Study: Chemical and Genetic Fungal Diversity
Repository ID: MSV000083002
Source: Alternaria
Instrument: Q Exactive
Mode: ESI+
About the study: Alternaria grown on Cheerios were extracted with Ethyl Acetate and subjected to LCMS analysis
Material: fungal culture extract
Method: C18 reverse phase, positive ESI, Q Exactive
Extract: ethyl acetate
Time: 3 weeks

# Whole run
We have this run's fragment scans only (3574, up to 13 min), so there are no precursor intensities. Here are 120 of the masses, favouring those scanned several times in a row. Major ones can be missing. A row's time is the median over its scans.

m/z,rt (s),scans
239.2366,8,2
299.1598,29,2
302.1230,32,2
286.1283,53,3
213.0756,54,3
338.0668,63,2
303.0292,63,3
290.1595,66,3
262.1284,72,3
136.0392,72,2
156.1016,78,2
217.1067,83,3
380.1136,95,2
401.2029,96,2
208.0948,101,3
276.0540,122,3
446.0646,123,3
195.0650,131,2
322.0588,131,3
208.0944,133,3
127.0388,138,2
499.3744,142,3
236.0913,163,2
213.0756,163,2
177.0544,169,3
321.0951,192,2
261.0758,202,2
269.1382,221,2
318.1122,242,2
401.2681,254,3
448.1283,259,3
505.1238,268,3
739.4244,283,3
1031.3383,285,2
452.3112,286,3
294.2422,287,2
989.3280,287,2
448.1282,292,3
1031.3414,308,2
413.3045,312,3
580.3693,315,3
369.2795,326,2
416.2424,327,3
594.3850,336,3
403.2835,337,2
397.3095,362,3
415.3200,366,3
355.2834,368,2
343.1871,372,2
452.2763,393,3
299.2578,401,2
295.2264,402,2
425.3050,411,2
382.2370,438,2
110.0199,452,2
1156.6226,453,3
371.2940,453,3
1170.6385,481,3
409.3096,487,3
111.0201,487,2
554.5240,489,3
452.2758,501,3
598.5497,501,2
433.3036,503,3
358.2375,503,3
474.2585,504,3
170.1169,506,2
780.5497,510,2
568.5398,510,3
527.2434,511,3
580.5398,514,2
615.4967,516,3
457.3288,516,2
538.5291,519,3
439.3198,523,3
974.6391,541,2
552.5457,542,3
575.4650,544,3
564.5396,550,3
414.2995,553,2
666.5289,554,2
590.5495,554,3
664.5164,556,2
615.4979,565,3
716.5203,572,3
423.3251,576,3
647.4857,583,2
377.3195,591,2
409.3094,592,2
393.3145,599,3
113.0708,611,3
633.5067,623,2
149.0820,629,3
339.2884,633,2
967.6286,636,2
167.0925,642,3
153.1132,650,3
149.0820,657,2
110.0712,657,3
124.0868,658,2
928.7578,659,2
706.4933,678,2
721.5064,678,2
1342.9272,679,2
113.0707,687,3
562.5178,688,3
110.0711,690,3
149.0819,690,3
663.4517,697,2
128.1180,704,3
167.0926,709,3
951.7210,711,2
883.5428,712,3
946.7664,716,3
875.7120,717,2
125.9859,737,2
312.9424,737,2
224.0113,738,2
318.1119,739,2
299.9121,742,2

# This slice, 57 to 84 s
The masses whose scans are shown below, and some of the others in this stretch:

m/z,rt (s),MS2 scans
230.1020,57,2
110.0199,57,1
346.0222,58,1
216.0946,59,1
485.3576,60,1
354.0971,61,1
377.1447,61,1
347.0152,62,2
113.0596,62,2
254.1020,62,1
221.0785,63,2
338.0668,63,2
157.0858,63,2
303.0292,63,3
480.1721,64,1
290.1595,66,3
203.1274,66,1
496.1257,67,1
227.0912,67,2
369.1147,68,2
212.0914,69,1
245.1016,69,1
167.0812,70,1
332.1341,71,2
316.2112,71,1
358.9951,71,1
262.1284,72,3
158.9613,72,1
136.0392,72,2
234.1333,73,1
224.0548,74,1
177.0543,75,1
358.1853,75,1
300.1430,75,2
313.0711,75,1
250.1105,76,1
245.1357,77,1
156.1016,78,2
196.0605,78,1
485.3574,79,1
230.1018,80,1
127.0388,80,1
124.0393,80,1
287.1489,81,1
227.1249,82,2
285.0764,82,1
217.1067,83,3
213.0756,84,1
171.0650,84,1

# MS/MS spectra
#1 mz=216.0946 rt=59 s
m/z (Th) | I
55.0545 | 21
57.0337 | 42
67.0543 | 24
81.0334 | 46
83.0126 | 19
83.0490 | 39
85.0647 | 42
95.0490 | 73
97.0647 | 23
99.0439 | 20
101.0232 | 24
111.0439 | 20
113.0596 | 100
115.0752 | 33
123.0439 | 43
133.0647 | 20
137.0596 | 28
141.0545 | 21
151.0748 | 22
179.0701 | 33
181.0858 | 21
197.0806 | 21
C10H15O5+; most likely C10H14O5 as [M+H]+. No structure assigned. What was isolated is the M+1 isotope of that ion. Confidence 0.74.

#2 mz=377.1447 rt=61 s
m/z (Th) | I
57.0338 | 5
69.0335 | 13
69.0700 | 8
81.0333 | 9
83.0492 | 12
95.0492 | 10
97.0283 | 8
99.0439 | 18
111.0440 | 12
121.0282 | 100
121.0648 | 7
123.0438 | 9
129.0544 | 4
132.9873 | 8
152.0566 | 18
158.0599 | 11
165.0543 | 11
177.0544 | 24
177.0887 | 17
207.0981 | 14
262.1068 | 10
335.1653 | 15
Small ions: 111.0440 C6H7O2+, 99.0439 C5H7O2+, 95.0492 C6H7O+, 83.0492 C5H7O+, 69.0335 C4H5O+.

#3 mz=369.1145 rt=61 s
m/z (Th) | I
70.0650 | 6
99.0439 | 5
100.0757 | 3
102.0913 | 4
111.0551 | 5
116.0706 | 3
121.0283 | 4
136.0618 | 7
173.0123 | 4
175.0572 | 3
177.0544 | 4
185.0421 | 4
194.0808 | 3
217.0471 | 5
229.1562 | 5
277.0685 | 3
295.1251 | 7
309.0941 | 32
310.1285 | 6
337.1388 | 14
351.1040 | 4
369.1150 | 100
Mass differences fit H2O to 351.1040, C2H4O2 to 309.0941. Small ions: 136.0618 C5H6N5+, 111.0551 C5H7N2O+, 102.0913 C5H12NO+, 99.0439 C5H7O2+, 70.0650 C4H8N+.

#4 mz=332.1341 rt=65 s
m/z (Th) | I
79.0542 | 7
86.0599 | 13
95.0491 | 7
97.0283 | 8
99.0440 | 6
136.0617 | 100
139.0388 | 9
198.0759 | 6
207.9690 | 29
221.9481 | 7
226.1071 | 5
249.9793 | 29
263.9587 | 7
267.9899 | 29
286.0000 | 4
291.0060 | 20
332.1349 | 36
Small ions: 139.0388 C7H7O3+, 136.0617 C5H6N5+, 97.0283 C5H5O2+, 95.0491 C6H7O+, 86.0599 C4H8NO+.

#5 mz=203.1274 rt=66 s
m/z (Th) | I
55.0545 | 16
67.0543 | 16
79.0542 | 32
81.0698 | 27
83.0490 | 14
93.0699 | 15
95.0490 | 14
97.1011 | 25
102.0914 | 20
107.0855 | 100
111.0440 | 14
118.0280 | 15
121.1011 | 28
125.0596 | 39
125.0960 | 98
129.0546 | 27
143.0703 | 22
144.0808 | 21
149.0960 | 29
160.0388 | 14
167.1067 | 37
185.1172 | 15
Fragment formulas: 167.1067 C10H15O2+, 125.0960 C8H13O+, 125.0596 C7H9O2+, 107.0855 C8H11+. C10H19O4+; most likely C10H18O4 as [M+H]+. No structure assigned. Confidence 0.92.

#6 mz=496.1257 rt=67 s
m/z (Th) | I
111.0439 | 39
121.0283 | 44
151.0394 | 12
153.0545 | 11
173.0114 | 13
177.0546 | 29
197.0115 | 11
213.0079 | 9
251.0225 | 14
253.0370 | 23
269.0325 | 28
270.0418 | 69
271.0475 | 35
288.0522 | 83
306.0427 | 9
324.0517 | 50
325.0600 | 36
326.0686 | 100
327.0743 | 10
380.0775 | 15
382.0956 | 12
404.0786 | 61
Formula candidates: C22H26NO10S+ 0.63. If C22H26NO10S+: assigned ions: 326.0686 C14H16NO6S+, 288.0522 C11H14NO6S+, 270.0418 C11H12NO5S+.

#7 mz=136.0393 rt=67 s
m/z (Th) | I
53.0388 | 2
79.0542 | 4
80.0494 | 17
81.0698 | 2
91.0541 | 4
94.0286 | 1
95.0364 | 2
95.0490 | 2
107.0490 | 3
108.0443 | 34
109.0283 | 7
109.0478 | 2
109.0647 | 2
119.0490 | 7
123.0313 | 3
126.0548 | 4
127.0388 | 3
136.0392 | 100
Peaks explained: 108.0443 C6H6NO+, 80.0494 C5H6N+. Composition C7H6NO2+; not identified further. Confidence 0.99.
Structure candidates for C7H7NO3 [M+H-H2O]+, most likely first: 5-Aminosalicylic acid, Nc1ccc(O)c(C(=O)O)c1: 0.36; 3-Hydroxyanthranilic acid, Nc1c(O)cccc1C(=O)O: 0.12; 2-Amino-5-hydroxybenzoic acid, Nc1ccc(O)cc1C(=O)O: 0.06; 3-amino-4-hydroxybenzoic acid, Nc1cc(C(=O)O)ccc1O: 0.04; 3-aminosalicylic acid, Nc1cccc(C(=O)O)c1O: 0.04; not listed: 0.38

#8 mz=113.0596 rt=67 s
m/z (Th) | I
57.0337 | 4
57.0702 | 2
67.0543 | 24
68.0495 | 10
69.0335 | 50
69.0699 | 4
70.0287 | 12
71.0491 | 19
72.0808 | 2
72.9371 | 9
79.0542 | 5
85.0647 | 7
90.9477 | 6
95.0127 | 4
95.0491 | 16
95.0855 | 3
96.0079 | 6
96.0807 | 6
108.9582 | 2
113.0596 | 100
Fragment formulas: 69.0335 C4H5O+, 67.0543 C5H7+. Composition C6H9O2+; not identified further. Confidence 1.00.
Structure candidates for C6H10O3 [M+H-H2O]+, most likely first: (Hydroxyethyl)methacrylate, C=C(C)C(=O)OCCO: 0.14; not listed: 0.86

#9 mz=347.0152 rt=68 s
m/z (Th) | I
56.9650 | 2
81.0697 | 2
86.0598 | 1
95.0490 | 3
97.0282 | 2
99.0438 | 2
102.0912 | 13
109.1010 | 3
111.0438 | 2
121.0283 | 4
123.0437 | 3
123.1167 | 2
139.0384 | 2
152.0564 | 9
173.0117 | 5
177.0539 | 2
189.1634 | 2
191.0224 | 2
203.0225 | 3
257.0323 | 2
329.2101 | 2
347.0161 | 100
Small ions: 123.1167 C9H15+, 123.0437 C7H7O2+, 109.1010 C8H13+, 102.0912 C5H12NO+, 95.0490 C6H7O+.

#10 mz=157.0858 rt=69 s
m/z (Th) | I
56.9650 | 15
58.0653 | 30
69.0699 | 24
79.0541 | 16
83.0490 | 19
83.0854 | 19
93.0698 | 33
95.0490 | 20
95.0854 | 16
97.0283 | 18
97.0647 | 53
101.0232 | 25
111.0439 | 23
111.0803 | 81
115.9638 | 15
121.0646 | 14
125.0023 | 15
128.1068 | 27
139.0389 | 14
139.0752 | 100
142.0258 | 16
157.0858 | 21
Mass differences fit H2O to 139.0752, CH2O2 to 111.0803, C2H4O2 to 97.0647, CH2O2 + H2O to 93.0698. Assigned product ions: 139.0752 C8H11O2+, 111.0803 C7H11O+. C8H13O3+; most likely C8H12O3 as [M+H]+. No structure assigned. Confidence 0.86.

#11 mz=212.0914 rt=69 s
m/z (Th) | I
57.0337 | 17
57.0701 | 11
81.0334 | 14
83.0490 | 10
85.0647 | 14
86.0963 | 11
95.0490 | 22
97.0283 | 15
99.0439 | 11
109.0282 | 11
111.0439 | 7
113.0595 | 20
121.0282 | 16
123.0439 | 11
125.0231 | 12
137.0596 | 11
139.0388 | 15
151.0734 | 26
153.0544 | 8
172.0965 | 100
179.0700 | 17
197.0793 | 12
Assigned ions: 139.0388 C7H7O3+, 121.0282 C7H5O2+, 113.0595 C6H9O2+, 97.0283 C5H5O2+, 95.0490 C6H7O+, 57.0337 C3H5O+. Composition C10H14NO4+; not identified further. Confidence 0.93.

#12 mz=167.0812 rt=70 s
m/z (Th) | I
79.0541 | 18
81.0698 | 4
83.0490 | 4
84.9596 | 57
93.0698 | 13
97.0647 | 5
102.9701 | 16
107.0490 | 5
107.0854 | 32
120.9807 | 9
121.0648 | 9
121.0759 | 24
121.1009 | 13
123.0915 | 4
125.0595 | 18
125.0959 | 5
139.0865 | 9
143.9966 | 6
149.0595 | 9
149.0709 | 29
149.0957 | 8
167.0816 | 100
Mass differences fit H2O to 149.0709, CO to 139.0865, CH2O2 to 121.0759. Peaks explained: 149.0709 C8H9N2O+, 121.0759 C7H9N2+. C8H11N2O2+; most likely C8H10N2O2 as [M+H]+. No structure assigned.

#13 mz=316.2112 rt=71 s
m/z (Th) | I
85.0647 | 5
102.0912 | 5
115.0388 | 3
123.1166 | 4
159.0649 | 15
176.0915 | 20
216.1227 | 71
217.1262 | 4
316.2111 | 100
Fragments: 216.1227 C10H18NO4+, 176.0915 C7H14NO4+, 159.0649 C7H11O4+. [M+H]+ of C16H29NO5; best candidate, uncertain: COC(=O)CCC(=O)OCCN1C(C)(C)CC(O)CC1(C)C. Confidence 0.66.
Structure candidates for C16H29NO5 [M+H]+, most likely first: COC(=O)CCC(=O)OCCN1C(C)(C)CC(O)CC1(C)C: 0.66; C=C(CC(=O)OC)OOCCN1C(C)(C)CC(O)CC1(C)C: 0.06; COC(=O)CCC(=O)OCCN1C(C)(C)CCC(O)C1(C)C: 0.03; not listed: 0.25

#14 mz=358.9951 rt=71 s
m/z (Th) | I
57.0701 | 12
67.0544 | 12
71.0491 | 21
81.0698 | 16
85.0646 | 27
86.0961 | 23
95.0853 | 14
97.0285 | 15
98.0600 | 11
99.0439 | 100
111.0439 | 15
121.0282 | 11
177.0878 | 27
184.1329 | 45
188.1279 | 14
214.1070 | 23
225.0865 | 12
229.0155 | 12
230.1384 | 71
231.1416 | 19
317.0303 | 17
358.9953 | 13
Best ion formula, uncertain: C12H14Cl2KN2O4+. Another ion of the same compound would help confirm this. Confidence 0.72.

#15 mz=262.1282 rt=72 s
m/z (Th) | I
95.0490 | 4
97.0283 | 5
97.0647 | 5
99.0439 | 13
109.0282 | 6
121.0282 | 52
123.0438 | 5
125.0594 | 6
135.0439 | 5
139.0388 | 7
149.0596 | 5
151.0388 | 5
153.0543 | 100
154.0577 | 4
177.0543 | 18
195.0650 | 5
Assigned product ions: 177.0543 C10H9O3+, 153.0543 C8H9O3+, 121.0282 C7H5O2+, 99.0439 C5H7O2+. C11H20NO6+; most likely C11H16O6 as [M+NH4]+. No structure assigned. Confidence 0.95.

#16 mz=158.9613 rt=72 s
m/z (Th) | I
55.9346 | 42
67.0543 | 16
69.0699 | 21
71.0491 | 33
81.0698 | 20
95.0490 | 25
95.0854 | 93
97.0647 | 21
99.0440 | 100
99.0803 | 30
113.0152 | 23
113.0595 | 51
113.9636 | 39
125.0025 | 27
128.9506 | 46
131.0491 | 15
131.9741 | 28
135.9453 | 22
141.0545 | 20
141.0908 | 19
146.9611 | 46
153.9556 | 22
Likely salt cluster ion. Confidence 0.96.

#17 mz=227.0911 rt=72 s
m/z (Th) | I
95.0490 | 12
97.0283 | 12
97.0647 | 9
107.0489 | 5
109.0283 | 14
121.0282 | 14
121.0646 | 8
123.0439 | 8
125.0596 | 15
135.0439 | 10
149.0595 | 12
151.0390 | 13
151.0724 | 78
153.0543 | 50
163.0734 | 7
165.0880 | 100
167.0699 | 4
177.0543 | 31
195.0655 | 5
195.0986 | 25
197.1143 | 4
Mass differences fit C5H8O4 to 95.0490. Assigned product ions: 177.0543 C10H9O3+, 153.0543 C8H9O3+, 125.0596 C7H9O2+. C11H15O5+; most likely C11H14O5 as [M+H]+. No structure assigned. Some main peaks are unassigned, so the spectrum may be mixed.

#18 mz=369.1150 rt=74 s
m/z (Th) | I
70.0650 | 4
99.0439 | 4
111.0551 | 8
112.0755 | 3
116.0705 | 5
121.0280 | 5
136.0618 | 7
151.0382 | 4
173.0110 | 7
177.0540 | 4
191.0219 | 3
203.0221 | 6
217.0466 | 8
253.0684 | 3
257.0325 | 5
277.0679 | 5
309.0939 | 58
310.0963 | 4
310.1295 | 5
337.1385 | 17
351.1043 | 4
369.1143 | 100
Assigned product ions: 309.0939 C13H18NaO7+, 277.0679 C12H14NaO6+, 217.0466 C10H10NaO4+. C15H22NaO9+; most likely C15H22O9 as [M+Na]+. No structure assigned. Confidence 0.95.

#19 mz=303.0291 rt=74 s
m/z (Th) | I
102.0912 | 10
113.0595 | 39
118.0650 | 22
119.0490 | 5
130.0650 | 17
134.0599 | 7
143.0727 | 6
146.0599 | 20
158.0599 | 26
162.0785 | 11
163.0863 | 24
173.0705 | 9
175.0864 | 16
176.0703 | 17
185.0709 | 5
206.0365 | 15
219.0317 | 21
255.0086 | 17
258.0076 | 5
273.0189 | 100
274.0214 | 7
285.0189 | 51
Assigned ions: 285.0189 C12H11Cl2N2O2+, 273.0189 C11H11Cl2N2O2+. C12H13Cl2N2O3+; most likely C12H12Cl2N2O3 as [M+H]+. No structure assigned. Confidence 0.92.

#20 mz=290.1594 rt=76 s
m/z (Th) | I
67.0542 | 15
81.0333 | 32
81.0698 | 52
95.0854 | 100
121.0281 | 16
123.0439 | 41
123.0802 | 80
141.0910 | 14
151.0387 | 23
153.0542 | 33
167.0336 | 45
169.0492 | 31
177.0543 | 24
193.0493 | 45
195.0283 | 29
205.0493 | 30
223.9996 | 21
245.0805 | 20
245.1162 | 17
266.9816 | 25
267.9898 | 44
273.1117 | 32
Fragment formulas: 153.0542 C8H9O3+, 123.0802 C8H11O+, 123.0439 C7H7O2+, 95.0854 C7H11+, 81.0698 C6H9+, 81.0333 C5H5O+. Best ion formula, uncertain: C13H24NO6+. Confidence 0.63.

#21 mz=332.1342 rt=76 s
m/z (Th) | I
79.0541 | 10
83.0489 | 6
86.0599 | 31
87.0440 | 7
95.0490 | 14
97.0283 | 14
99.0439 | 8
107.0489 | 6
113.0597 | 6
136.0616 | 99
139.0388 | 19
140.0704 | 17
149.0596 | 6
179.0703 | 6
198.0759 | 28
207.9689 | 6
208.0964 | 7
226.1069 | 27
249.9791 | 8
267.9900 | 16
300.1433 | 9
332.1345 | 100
Small ions: 140.0704 C7H10NO2+, 139.0388 C7H7O3+, 136.0616 C5H6N5+, 97.0283 C5H5O2+, 86.0599 C4H8NO+.

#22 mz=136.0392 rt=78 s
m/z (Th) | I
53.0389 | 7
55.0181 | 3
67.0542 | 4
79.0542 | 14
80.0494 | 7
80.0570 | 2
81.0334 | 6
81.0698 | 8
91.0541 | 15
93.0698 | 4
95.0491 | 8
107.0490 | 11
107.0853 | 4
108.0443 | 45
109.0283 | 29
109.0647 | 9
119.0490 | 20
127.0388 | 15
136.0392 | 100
Mass differences fit HCN to 109.0283, CO to 108.0443. Assigned ions: 109.0283 C6H5O2+, 108.0443 C6H6NO+, 80.0494 C5H6N+. Composition C7H6NO2+; not identified further.

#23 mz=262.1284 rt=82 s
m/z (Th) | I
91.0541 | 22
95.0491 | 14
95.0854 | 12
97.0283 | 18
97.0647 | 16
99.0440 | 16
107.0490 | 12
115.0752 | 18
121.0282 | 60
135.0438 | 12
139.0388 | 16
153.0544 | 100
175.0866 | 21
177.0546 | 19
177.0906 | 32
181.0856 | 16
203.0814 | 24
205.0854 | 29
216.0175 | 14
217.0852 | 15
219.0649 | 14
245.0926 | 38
C11H20NO6+; most likely C11H16O6 as [M+NH4]+. No structure assigned. Confidence 0.94.

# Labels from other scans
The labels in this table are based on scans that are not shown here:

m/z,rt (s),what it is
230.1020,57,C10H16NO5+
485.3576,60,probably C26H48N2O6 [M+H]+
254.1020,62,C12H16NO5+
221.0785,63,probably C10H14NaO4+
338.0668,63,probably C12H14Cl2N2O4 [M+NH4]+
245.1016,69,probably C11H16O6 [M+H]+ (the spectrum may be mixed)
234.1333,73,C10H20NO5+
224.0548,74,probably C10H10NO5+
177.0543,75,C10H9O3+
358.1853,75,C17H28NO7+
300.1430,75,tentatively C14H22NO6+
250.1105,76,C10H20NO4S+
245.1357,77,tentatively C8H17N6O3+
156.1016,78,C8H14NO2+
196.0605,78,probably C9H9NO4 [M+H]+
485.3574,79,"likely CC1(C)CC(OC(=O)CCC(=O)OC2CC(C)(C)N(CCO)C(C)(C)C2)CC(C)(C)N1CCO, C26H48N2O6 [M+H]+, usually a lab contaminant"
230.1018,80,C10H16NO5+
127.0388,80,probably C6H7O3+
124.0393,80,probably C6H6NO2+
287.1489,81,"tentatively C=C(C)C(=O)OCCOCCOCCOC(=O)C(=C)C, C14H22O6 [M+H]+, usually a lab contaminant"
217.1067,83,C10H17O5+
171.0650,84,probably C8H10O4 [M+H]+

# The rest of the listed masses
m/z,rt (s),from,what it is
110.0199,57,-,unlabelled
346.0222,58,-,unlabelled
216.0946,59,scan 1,perhaps an isotope peak of C10H15O5+
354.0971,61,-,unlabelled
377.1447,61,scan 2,unlabelled
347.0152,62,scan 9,unlabelled
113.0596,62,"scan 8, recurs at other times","C6H9O2+ (perhaps background, or a peak's tail)"
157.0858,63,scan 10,probably C8H12O3 [M+H]+
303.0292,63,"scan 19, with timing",probably [M+H-H2O]+ of the molecule that gives 338.0668 (C12H14Cl2N2O4)
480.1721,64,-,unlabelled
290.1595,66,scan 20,tentatively C13H24NO6+
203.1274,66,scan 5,probably C10H18O4 [M+H]+
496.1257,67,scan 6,unlabelled
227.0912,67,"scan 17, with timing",probably [M+H-H2O]+ of the molecule that gives 245.1016 (C11H16O6)
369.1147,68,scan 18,probably C15H22O9 [M+Na]+
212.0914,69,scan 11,C10H14NO4+
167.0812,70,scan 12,probably C8H10N2O2 [M+H]+
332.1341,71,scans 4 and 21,unlabelled
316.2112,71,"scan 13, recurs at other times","tentatively COC(=O)CCC(=O)OCCN1C(C)(C)CC(O)CC1(C)C, C16H29NO5 [M+H]+, usually a lab contaminant (perhaps background, or a peak's tail)"
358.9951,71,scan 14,tentatively C12H14Cl2KN2O4+
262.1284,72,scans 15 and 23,probably C11H16O6 [M+NH4]+
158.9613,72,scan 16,probably a salt cluster ion
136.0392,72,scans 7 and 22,C7H6NO2+
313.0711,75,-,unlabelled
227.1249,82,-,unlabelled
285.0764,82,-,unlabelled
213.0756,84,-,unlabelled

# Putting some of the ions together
- At 63 s, 2 masses probably come from one molecule, C12H14Cl2N2O4: 338.0668 [M+NH4]+ and 303.0292 [M+H-H2O]+.
- At 69 s, 2 masses probably come from one molecule, C11H16O6: 245.1016 [M+H]+ and 227.0912 [M+H-H2O]+.